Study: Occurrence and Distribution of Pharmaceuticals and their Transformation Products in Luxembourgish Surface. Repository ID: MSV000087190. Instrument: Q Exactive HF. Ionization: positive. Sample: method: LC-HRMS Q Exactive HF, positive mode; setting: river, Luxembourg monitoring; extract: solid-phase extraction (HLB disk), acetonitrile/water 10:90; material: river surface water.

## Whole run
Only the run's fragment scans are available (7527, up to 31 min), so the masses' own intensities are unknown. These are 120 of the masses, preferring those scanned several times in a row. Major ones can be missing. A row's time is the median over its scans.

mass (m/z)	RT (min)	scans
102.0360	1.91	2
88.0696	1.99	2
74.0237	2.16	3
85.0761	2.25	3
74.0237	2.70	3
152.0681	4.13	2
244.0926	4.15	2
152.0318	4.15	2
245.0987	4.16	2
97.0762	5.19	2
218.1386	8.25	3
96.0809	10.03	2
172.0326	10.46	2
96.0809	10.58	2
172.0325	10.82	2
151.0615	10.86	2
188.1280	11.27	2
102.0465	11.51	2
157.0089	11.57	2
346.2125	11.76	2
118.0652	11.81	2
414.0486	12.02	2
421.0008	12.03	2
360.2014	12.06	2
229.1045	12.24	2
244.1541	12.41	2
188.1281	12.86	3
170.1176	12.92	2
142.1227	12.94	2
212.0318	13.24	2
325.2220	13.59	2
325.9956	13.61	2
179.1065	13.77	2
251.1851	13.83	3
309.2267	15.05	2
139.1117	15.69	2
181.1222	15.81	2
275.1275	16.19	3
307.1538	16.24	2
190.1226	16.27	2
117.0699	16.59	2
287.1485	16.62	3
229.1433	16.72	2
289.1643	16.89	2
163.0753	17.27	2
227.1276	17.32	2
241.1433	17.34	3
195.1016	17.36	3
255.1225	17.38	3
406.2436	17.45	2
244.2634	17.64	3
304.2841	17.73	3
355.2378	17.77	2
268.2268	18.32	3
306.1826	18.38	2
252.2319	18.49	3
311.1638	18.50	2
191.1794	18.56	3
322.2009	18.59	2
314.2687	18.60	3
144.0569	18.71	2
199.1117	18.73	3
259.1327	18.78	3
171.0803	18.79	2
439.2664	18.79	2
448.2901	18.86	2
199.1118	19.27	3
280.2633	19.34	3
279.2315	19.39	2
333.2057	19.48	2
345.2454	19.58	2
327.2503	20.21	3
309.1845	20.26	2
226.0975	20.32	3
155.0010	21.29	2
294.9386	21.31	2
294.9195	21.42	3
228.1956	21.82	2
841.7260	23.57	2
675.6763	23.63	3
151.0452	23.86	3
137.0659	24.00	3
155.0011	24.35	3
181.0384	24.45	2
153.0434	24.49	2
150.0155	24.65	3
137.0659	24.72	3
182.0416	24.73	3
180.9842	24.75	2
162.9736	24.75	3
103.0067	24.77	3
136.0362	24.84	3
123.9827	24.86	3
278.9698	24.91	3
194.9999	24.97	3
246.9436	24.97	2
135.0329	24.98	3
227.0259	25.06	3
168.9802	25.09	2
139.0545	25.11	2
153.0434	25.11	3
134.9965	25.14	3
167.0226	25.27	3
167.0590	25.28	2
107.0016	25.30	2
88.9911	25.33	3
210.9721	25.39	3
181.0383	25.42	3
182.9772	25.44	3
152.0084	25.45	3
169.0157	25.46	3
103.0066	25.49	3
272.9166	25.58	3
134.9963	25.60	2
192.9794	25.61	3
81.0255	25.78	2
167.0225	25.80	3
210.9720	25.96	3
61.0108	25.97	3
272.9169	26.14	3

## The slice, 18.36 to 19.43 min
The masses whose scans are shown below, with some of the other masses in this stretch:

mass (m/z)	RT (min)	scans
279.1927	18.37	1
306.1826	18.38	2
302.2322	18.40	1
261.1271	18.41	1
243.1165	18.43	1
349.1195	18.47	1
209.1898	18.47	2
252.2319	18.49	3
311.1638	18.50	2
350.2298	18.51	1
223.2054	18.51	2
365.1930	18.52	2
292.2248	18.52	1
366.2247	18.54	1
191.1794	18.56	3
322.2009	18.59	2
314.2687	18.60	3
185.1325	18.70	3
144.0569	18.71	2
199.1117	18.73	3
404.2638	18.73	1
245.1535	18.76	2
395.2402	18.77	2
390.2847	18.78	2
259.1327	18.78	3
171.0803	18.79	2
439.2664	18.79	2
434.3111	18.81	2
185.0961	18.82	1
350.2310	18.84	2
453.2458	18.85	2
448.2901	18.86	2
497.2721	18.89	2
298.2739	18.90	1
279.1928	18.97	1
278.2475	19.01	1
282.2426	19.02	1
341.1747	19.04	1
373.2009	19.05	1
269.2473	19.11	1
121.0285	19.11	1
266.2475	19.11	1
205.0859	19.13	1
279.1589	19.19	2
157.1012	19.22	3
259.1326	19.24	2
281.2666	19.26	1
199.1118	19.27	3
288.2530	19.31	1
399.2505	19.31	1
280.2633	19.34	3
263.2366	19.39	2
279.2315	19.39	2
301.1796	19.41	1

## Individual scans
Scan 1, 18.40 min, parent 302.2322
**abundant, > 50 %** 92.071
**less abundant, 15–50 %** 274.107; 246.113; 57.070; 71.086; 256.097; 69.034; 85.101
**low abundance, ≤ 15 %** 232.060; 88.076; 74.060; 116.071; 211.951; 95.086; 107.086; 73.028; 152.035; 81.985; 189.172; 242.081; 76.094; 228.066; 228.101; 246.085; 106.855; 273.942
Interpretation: Composition C16H32NO4+; not identified further.
Peak assignments:
  57.070 = C4H9+
  69.034 = C4H5O+
  71.086 = C5H11+
  73.028 = C3H5O2+
  74.060 = C3H8NO+
  85.101 = C6H13+
  88.076 = C4H10NO+
  92.071 = C3H10NO2+
  95.086 = C7H11+
  107.086 = C8H11+
  116.071 = C5H10NO2+

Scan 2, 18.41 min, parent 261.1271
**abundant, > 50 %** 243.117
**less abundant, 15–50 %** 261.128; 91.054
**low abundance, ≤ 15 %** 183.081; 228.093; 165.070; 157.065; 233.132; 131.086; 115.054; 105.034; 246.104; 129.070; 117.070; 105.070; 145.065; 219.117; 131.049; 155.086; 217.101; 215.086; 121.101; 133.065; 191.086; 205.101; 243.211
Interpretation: Composition C19H17O+; not identified further.
Peak assignments:
  91.054 = C7H7+
  157.065 = C11H9O+
  165.070 = C13H9+ loss of C6H8O
  183.081 = C13H11O+ loss of C6H6
  228.093 = C18H12+•
  233.132 = C18H17+ loss of CO
  243.117 = C19H15+ loss of H2O
  261.128 = C19H17O+ (precursor)

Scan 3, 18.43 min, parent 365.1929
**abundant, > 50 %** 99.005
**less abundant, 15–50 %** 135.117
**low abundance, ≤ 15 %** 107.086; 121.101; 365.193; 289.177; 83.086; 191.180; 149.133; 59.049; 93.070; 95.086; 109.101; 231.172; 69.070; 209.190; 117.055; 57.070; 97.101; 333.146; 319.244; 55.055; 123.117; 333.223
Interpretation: C18H30NaO6+; most likely C18H30O6 as [M+Na]+. No structure assigned.
Peak assignments:
  83.086 = C6H11+
  99.005 = C2H4NaO3+
  107.086 = C8H11+
  121.101 = C9H13+
  135.117 = C10H15+
  149.133 = C11H17+
  191.180 = C14H23+
  289.177 = C16H26NaO3+ loss of C2H4O3
  365.193 = C18H30NaO6+ (precursor)

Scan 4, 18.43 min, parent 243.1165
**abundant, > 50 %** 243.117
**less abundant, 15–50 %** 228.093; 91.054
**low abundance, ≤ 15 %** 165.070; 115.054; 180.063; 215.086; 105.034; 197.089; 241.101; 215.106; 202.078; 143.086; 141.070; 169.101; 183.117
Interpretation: Composition C19H15+; not identified further.
Possible structures for C19H16O [M+H-H2O]+ (probability):
  1-naphthalen-1-yl-3-phenylprop-2-en-1-ol, OC(C=Cc1ccccc1)c1cccc2ccccc12 (0.08)
  3-naphthalen-2-yl-1-phenylprop-2-en-1-ol, OC(C=Cc1ccc2ccccc2c1)c1ccccc1 (0.06)
  1-naphthalen-2-yl-3-phenylprop-2-en-1-ol, OC(C=Cc1ccccc1)c1ccc2ccccc2c1 (0.05)
  something else (0.81)
Peak assignments:
  91.054 = C7H7+
  115.054 = C9H7+
  165.070 = C13H9+ loss of C6H6
  215.086 = C17H11+ loss of C2H4
  228.093 = C18H12+•
  243.117 = C19H15+ (precursor)

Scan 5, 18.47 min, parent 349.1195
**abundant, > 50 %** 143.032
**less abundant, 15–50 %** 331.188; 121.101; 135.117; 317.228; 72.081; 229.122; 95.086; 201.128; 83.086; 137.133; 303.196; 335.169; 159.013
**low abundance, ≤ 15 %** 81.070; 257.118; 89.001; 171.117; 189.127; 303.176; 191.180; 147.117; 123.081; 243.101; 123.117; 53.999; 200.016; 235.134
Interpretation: Small ions: 171.117 C13H15+, 147.117 C11H15+, 137.133 C10H17+, 135.117 C10H15+, 123.117 C9H15+, 123.081 C8H11O+, 121.101 C9H13+, 95.086 C7H11+, 83.086 C6H11+, 81.070 C6H9+, 72.081 C4H10N+.

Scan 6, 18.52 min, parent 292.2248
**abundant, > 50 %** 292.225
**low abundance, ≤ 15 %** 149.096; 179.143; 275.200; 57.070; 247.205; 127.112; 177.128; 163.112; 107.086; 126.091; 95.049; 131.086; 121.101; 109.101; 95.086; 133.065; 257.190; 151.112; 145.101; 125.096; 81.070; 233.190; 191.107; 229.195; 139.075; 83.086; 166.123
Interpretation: Composition C16H31NNaO2+; not identified further. Another ion of the same compound would help confirm this.
Peak assignments:
  57.070 = C4H9+
  81.070 = C6H9+
  83.086 = C6H11+
  95.049 = C6H7O+
  95.086 = C7H11+
  107.086 = C8H11+
  109.101 = C8H13+
  121.101 = C9H13+
  125.096 = C8H13O+
  126.091 = C7H12NO+
  127.112 = C8H15O+
  131.086 = C10H11+
  139.075 = C8H11O2+
  145.101 = C11H13+
  149.096 = C10H13O+
  151.112 = C10H15O+
  166.123 = C10H16NO+
  179.143 = C12H19O+
  233.190 = C16H25O+
  292.225 = C16H31NNaO2+ (precursor)

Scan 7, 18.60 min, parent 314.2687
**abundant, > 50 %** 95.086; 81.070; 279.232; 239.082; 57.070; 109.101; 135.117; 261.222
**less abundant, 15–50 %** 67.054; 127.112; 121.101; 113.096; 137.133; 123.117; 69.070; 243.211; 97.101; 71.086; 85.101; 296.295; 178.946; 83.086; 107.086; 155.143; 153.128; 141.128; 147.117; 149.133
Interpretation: Composition C18H36NO3+; not identified further.
Peak assignments:
  57.070 = C4H9+
  67.054 = C5H7+
  69.070 = C5H9+
  71.086 = C5H11+
  81.070 = C6H9+
  83.086 = C6H11+
  85.101 = C6H13+
  95.086 = C7H11+
  97.101 = C7H13+
  107.086 = C8H11+
  109.101 = C8H13+
  113.096 = C7H13O+
  121.101 = C9H13+
  123.117 = C9H15+
  127.112 = C8H15O+
  135.117 = C10H15+
  137.133 = C10H17+
  141.128 = C9H17O+
  147.117 = C11H15+
  149.133 = C11H17+
  153.128 = C10H17O+
  155.143 = C10H19O+
  243.211 = C18H27+
  261.222 = C18H29O+ loss of 2 H2O + NH3
  279.232 = C18H31O2+ loss of H2O + NH3

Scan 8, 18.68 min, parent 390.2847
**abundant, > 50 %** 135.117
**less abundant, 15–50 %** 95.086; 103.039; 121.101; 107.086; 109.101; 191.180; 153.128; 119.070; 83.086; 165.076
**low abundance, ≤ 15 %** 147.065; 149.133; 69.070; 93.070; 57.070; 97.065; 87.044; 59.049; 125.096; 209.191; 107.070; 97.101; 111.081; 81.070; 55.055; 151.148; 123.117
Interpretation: C20H40NO6+; most likely C20H36O6 as [M+NH4]+. No structure assigned.
Peak assignments:
  57.070 = C4H9+
  59.049 = C3H7O+
  69.070 = C5H9+
  83.086 = C6H11+
  87.044 = C4H7O2+
  93.070 = C7H9+
  95.086 = C7H11+
  97.065 = C6H9O+
  103.039 = C4H7O3+
  107.070 = C4H11O3+
  107.086 = C8H11+
  109.101 = C8H13+
  119.070 = C5H11O3+
  121.101 = C9H13+
  125.096 = C8H13O+
  135.117 = C10H15+
  147.065 = C6H11O4+
  149.133 = C11H17+
  153.128 = C10H17O+
  165.076 = C6H13O5+
  191.180 = C14H23+
  209.191 = C14H25O+

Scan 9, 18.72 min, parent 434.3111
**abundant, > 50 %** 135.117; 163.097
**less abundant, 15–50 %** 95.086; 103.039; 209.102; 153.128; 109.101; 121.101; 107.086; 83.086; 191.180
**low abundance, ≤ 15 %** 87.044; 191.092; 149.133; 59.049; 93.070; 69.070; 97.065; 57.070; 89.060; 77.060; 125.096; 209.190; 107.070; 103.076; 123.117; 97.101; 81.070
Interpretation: C22H44NO7+; most likely C22H40O7 as [M+NH4]+. No structure assigned.
Peak assignments:
  57.070 = C4H9+
  59.049 = C3H7O+
  69.070 = C5H9+
  77.060 = C3H9O2+
  83.086 = C6H11+
  87.044 = C4H7O2+
  89.060 = C4H9O2+
  93.070 = C7H9+
  95.086 = C7H11+
  97.065 = C6H9O+
  103.039 = C4H7O3+
  107.070 = C4H11O3+
  107.086 = C8H11+
  109.101 = C8H13+
  121.101 = C9H13+
  125.096 = C8H13O+
  135.117 = C10H15+
  149.133 = C11H17+
  153.128 = C10H17O+
  163.097 = C7H15O4+
  191.092 = C8H15O5+
  191.180 = C14H23+
  209.102 = C8H17O6+
  209.190 = C14H25O+

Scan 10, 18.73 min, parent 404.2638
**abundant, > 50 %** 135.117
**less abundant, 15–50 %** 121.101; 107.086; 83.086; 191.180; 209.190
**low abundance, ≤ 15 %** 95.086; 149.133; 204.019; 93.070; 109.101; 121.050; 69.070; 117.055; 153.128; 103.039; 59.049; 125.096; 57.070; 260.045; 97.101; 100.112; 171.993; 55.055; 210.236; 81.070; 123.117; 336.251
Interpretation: C20H38NO7+; most likely C20H34O7 as [M+NH4]+. No structure assigned.
Peak assignments:
  59.049 = C3H7O+
  69.070 = C5H9+
  83.086 = C6H11+
  93.070 = C7H9+
  95.086 = C7H11+
  103.039 = C4H7O3+
  107.086 = C8H11+
  109.101 = C8H13+
  117.055 = C5H9O3+
  121.050 = C4H9O4+
  121.101 = C9H13+
  125.096 = C8H13O+
  135.117 = C10H15+
  149.133 = C11H17+
  153.128 = C10H17O+
  191.180 = C14H23+
  209.190 = C14H25O+

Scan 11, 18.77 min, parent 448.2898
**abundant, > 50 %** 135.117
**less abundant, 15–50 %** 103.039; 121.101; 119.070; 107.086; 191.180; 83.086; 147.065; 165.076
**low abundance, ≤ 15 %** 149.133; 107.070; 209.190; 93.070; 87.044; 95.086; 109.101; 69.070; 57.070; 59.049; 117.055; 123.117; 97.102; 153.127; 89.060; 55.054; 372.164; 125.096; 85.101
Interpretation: C22H42NO8+; most likely C22H38O8 as [M+NH4]+. No structure assigned.
Peak assignments:
  57.070 = C4H9+
  69.070 = C5H9+
  83.086 = C6H11+
  87.044 = C4H7O2+
  93.070 = C7H9+
  95.086 = C7H11+
  103.039 = C4H7O3+
  107.070 = C4H11O3+
  107.086 = C8H11+
  109.101 = C8H13+
  119.070 = C5H11O3+
  121.101 = C9H13+
  135.117 = C10H15+
  147.065 = C6H11O4+
  149.133 = C11H17+
  165.076 = C6H13O5+
  191.180 = C14H23+
  209.190 = C14H25O+

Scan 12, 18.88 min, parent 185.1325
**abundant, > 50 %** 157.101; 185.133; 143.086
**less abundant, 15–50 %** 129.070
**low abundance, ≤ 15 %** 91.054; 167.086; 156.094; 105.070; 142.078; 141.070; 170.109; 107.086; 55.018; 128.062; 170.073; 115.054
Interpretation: Composition C14H17+; not identified further.
Peak assignments:
  91.054 = C7H7+ loss of C7H10
  105.070 = C8H9+ loss of C6H8
  129.070 = C10H9+ loss of C4H8
  143.086 = C11H11+ loss of C3H6
  157.101 = C12H13+ loss of C2H4
  185.133 = C14H17+ (precursor)

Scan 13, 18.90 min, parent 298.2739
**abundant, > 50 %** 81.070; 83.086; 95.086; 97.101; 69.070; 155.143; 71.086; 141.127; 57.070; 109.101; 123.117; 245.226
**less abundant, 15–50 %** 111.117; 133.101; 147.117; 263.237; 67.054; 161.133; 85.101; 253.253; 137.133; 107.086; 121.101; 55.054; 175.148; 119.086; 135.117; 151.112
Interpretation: Composition C18H36NO2+; not identified further.
Peak assignments:
  55.054 = C4H7+
  57.070 = C4H9+
  67.054 = C5H7+
  69.070 = C5H9+
  71.086 = C5H11+
  81.070 = C6H9+
  83.086 = C6H11+
  85.101 = C6H13+
  95.086 = C7H11+
  97.101 = C7H13+
  107.086 = C8H11+
  109.101 = C8H13+
  111.117 = C8H15+
  119.086 = C9H11+
  121.101 = C9H13+
  123.117 = C9H15+
  133.101 = C10H13+
  135.117 = C10H15+
  137.133 = C10H17+
  141.127 = C9H17O+
  147.117 = C11H15+
  151.112 = C10H15O+
  155.143 = C10H19O+
  161.133 = C12H17+
  245.226 = C18H29+ loss of 2 H2O + NH3
  253.253 = C17H33O+ loss of CH3NO
  263.237 = C18H31O+ loss of H2O + NH3

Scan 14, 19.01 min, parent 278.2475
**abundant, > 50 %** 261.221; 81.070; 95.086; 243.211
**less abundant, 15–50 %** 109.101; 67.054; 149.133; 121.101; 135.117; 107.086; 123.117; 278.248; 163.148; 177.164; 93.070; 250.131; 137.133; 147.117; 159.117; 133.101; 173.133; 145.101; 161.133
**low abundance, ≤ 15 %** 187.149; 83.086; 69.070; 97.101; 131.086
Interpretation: Likely the lipid FA 18:3 amide (C18H31NO, [M+H]+).
Peak assignments:
  67.054 = C5H7+
  69.070 = C5H9+
  81.070 = C6H9+
  83.086 = C6H11+
  93.070 = C7H9+
  95.086 = C7H11+
  97.101 = C7H13+
  107.086 = C8H11+
  109.101 = C8H13+
  121.101 = C9H13+
  123.117 = C9H15+
  131.086 = C10H11+
  133.101 = C10H13+
  135.117 = C10H15+
  137.133 = C10H17+
  145.101 = C11H13+
  147.117 = C11H15+
  149.133 = C11H17+
  161.133 = C12H17+
  163.148 = C12H19+
  177.164 = C13H21+
  243.211 = C18H27+ loss of H2O + NH3
  261.221 = C18H29O+ loss of NH3
  278.248 = C18H32NO+ (precursor)

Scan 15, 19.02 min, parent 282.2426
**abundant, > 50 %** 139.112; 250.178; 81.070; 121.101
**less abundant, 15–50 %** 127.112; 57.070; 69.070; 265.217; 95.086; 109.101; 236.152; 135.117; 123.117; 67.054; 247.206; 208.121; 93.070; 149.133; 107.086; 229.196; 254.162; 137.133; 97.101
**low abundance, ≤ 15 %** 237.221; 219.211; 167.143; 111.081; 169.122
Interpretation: Composition C17H32NO2+; not identified further.
Peak assignments:
  57.070 = C4H9+
  67.054 = C5H7+
  69.070 = C5H9+
  81.070 = C6H9+
  93.070 = C7H9+
  95.086 = C7H11+
  97.101 = C7H13+
  107.086 = C8H11+
  109.101 = C8H13+
  111.081 = C7H11O+
  121.101 = C9H13+
  123.117 = C9H15+
  127.112 = C8H15O+
  135.117 = C10H15+
  137.133 = C10H17+
  139.112 = C9H15O+
  149.133 = C11H17+
  167.143 = C11H19O+
  169.122 = C10H17O2+
  219.211 = C16H27+ loss of CH5NO2
  229.196 = C17H25+ loss of 2 H2O + NH3
  237.221 = C16H29O+ loss of CH3NO
  247.206 = C17H27O+ loss of H2O + NH3
  265.217 = C17H29O2+ loss of NH3

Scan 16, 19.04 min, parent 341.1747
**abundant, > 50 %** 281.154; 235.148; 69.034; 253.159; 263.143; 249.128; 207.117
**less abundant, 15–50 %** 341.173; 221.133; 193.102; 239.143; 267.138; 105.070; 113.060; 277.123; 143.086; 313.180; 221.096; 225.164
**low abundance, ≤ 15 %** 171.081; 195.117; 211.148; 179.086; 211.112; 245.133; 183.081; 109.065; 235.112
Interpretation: The ion is best explained as C21H25O4+.
Peak assignments:
  69.034 = C4H5O+
  105.070 = C8H9+
  109.065 = C7H9O+
  113.060 = C6H9O2+
  143.086 = C11H11+
  171.081 = C12H11O+
  179.086 = C14H11+
  183.081 = C13H11O+
  193.102 = C15H13+
  195.117 = C15H15+
  207.117 = C16H15+
  211.112 = C15H15O+
  211.148 = C16H19+
  221.096 = C16H13O+
  221.133 = C17H17+
  225.164 = C17H21+
  235.112 = C17H15O+
  235.148 = C18H19+
  239.143 = C17H19O+
  245.133 = C19H17+
  249.128 = C18H17O+ loss of C3H8O3
  253.159 = C18H21O+ loss of C3H4O3
  263.143 = C19H19O+ loss of C2H6O3
  267.138 = C18H19O2+ loss of C3H6O2
  277.123 = C19H17O2+
  281.154 = C19H21O2+ loss of C2H4O2
  313.180 = C20H25O3+ loss of CO
  341.173 = C21H25O4+ (precursor)

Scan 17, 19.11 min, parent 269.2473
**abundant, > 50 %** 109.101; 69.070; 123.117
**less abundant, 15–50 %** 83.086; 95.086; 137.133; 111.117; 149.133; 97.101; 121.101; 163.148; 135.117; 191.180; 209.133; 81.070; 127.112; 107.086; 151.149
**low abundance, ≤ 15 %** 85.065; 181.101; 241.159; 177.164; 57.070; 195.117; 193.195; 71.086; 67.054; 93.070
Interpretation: C17H33O2+; most likely C17H32O2 as [M+H]+. No structure assigned.
Possible structures for C17H32O2 [M+H]+ (probability):
  CC(O)CC1C(C)(O)CCC2C(C)(C)CCCC21C (0.16)
  something else (0.84)
Peak assignments:
  57.070 = C4H9+
  67.054 = C5H7+
  69.070 = C5H9+
  71.086 = C5H11+
  81.070 = C6H9+
  83.086 = C6H11+
  85.065 = C5H9O+
  93.070 = C7H9+
  95.086 = C7H11+
  97.101 = C7H13+
  107.086 = C8H11+
  109.101 = C8H13+
  111.117 = C8H15+
  121.101 = C9H13+
  123.117 = C9H15+
  127.112 = C8H15O+
  135.117 = C10H15+
  137.133 = C10H17+
  151.149 = C11H19+
  191.180 = C14H23+
  193.195 = C14H25+ loss of C3H8O2

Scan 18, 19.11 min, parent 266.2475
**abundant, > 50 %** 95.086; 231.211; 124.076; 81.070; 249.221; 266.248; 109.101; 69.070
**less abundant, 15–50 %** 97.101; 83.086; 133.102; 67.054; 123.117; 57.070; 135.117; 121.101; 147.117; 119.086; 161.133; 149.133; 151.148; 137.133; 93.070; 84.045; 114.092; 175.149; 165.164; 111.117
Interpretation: Composition C17H32NO+; not identified further.
Peak assignments:
  57.070 = C4H9+
  67.054 = C5H7+
  69.070 = C5H9+
  81.070 = C6H9+
  83.086 = C6H11+
  84.045 = C4H6NO+
  93.070 = C7H9+
  95.086 = C7H11+
  97.101 = C7H13+
  109.101 = C8H13+
  111.117 = C8H15+
  114.092 = C6H12NO+
  119.086 = C9H11+
  121.101 = C9H13+
  123.117 = C9H15+
  124.076 = C7H10NO+
  133.102 = C10H13+
  135.117 = C10H15+
  137.133 = C10H17+
  149.133 = C11H17+
  151.148 = C11H19+
  165.164 = C12H21+
  231.211 = C17H27+ loss of H2O + NH3
  249.221 = C17H29O+ loss of NH3
  266.248 = C17H32NO+ (precursor)

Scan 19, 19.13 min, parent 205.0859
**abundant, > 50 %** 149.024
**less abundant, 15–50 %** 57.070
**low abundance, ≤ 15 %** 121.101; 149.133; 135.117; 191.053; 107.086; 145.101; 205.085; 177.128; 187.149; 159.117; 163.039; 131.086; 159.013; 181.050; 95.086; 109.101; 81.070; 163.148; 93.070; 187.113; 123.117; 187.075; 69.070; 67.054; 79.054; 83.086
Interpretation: Composition C12H13O3+; not identified further.
Peak assignments:
  57.070 = C4H9+
  107.086 = C8H11+ loss of C4H2O3
  121.101 = C9H13+ loss of C3O3
  149.024 = C8H5O3+ loss of C4H8
  205.085 = C12H13O3+ (precursor)

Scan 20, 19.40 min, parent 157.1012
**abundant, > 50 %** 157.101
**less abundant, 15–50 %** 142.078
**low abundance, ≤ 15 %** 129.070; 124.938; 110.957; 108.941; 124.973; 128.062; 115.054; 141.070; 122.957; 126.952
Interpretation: Composition C12H13+; not identified further.
Peak assignments:
  115.054 = C9H7+ loss of C3H6
  129.070 = C10H9+ loss of C2H4
  141.070 = C11H9+ loss of CH4
  142.078 = C11H10+•
  157.101 = C12H13+ (precursor)

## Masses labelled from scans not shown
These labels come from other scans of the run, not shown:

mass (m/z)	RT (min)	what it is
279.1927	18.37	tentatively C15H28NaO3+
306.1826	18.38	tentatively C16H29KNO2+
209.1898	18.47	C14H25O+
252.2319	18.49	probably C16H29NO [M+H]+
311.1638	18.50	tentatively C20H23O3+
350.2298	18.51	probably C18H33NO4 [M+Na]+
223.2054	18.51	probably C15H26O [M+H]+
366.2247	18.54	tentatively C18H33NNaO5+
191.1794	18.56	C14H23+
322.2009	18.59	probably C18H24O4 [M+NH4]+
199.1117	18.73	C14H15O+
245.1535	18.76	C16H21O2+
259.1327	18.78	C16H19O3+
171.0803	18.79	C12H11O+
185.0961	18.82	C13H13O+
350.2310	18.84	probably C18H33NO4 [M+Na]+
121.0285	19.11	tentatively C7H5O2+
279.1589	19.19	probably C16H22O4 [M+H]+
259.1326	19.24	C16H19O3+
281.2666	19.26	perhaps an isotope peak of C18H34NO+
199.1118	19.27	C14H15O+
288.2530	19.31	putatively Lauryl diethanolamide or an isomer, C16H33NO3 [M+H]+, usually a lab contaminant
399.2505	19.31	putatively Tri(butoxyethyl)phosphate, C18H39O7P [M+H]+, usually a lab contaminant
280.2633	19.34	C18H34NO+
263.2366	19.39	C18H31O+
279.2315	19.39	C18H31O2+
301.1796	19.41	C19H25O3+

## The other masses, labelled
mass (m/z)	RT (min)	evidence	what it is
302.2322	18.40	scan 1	C16H32NO4+
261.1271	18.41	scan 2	C19H17O+
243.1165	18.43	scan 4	C19H15+
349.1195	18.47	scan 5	unknown
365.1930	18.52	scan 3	probably C18H30O6 [M+Na]+
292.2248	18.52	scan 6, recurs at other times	probably C16H31NNaO2+ (perhaps background, or a peak's tail)
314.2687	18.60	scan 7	C18H36NO3+
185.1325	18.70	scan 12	C14H17+
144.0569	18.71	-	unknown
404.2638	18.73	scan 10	probably C20H34O7 [M+NH4]+
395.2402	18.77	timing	probably [M+Na]+ of the molecule that gives 390.2847 (C20H36O6)
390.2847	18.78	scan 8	probably C20H36O6 [M+NH4]+
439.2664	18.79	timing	probably [M+Na]+ of the molecule that gives 434.3111 (C22H40O7)
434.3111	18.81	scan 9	probably C22H40O7 [M+NH4]+
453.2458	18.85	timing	probably [M+Na]+ of the molecule that gives 448.2901 (C22H38O8)
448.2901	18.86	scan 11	probably C22H38O8 [M+NH4]+
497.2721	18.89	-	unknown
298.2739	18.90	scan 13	C18H36NO2+
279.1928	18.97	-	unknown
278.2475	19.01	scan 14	likely FA 18:3 amide, C18H31NO [M+H]+
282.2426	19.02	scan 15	C17H32NO2+
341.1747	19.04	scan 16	C21H25O4+
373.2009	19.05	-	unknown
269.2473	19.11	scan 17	probably C17H32O2 [M+H]+
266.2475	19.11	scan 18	C17H32NO+
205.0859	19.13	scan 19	C12H13O3+
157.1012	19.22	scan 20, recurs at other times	C12H13+ (perhaps background, or a peak's tail)

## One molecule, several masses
- At 18.78 min, 2 masses probably come from one molecule, C20H36O6: 390.2847 [M+NH4]+ and 395.2402 [M+Na]+.
- At 18.81 min, 2 masses probably come from one molecule, C22H40O7: 434.3111 [M+NH4]+ and 439.2664 [M+Na]+.
- At 18.86 min, 2 masses probably come from one molecule, C22H38O8: 448.2901 [M+NH4]+ and 453.2458 [M+Na]+.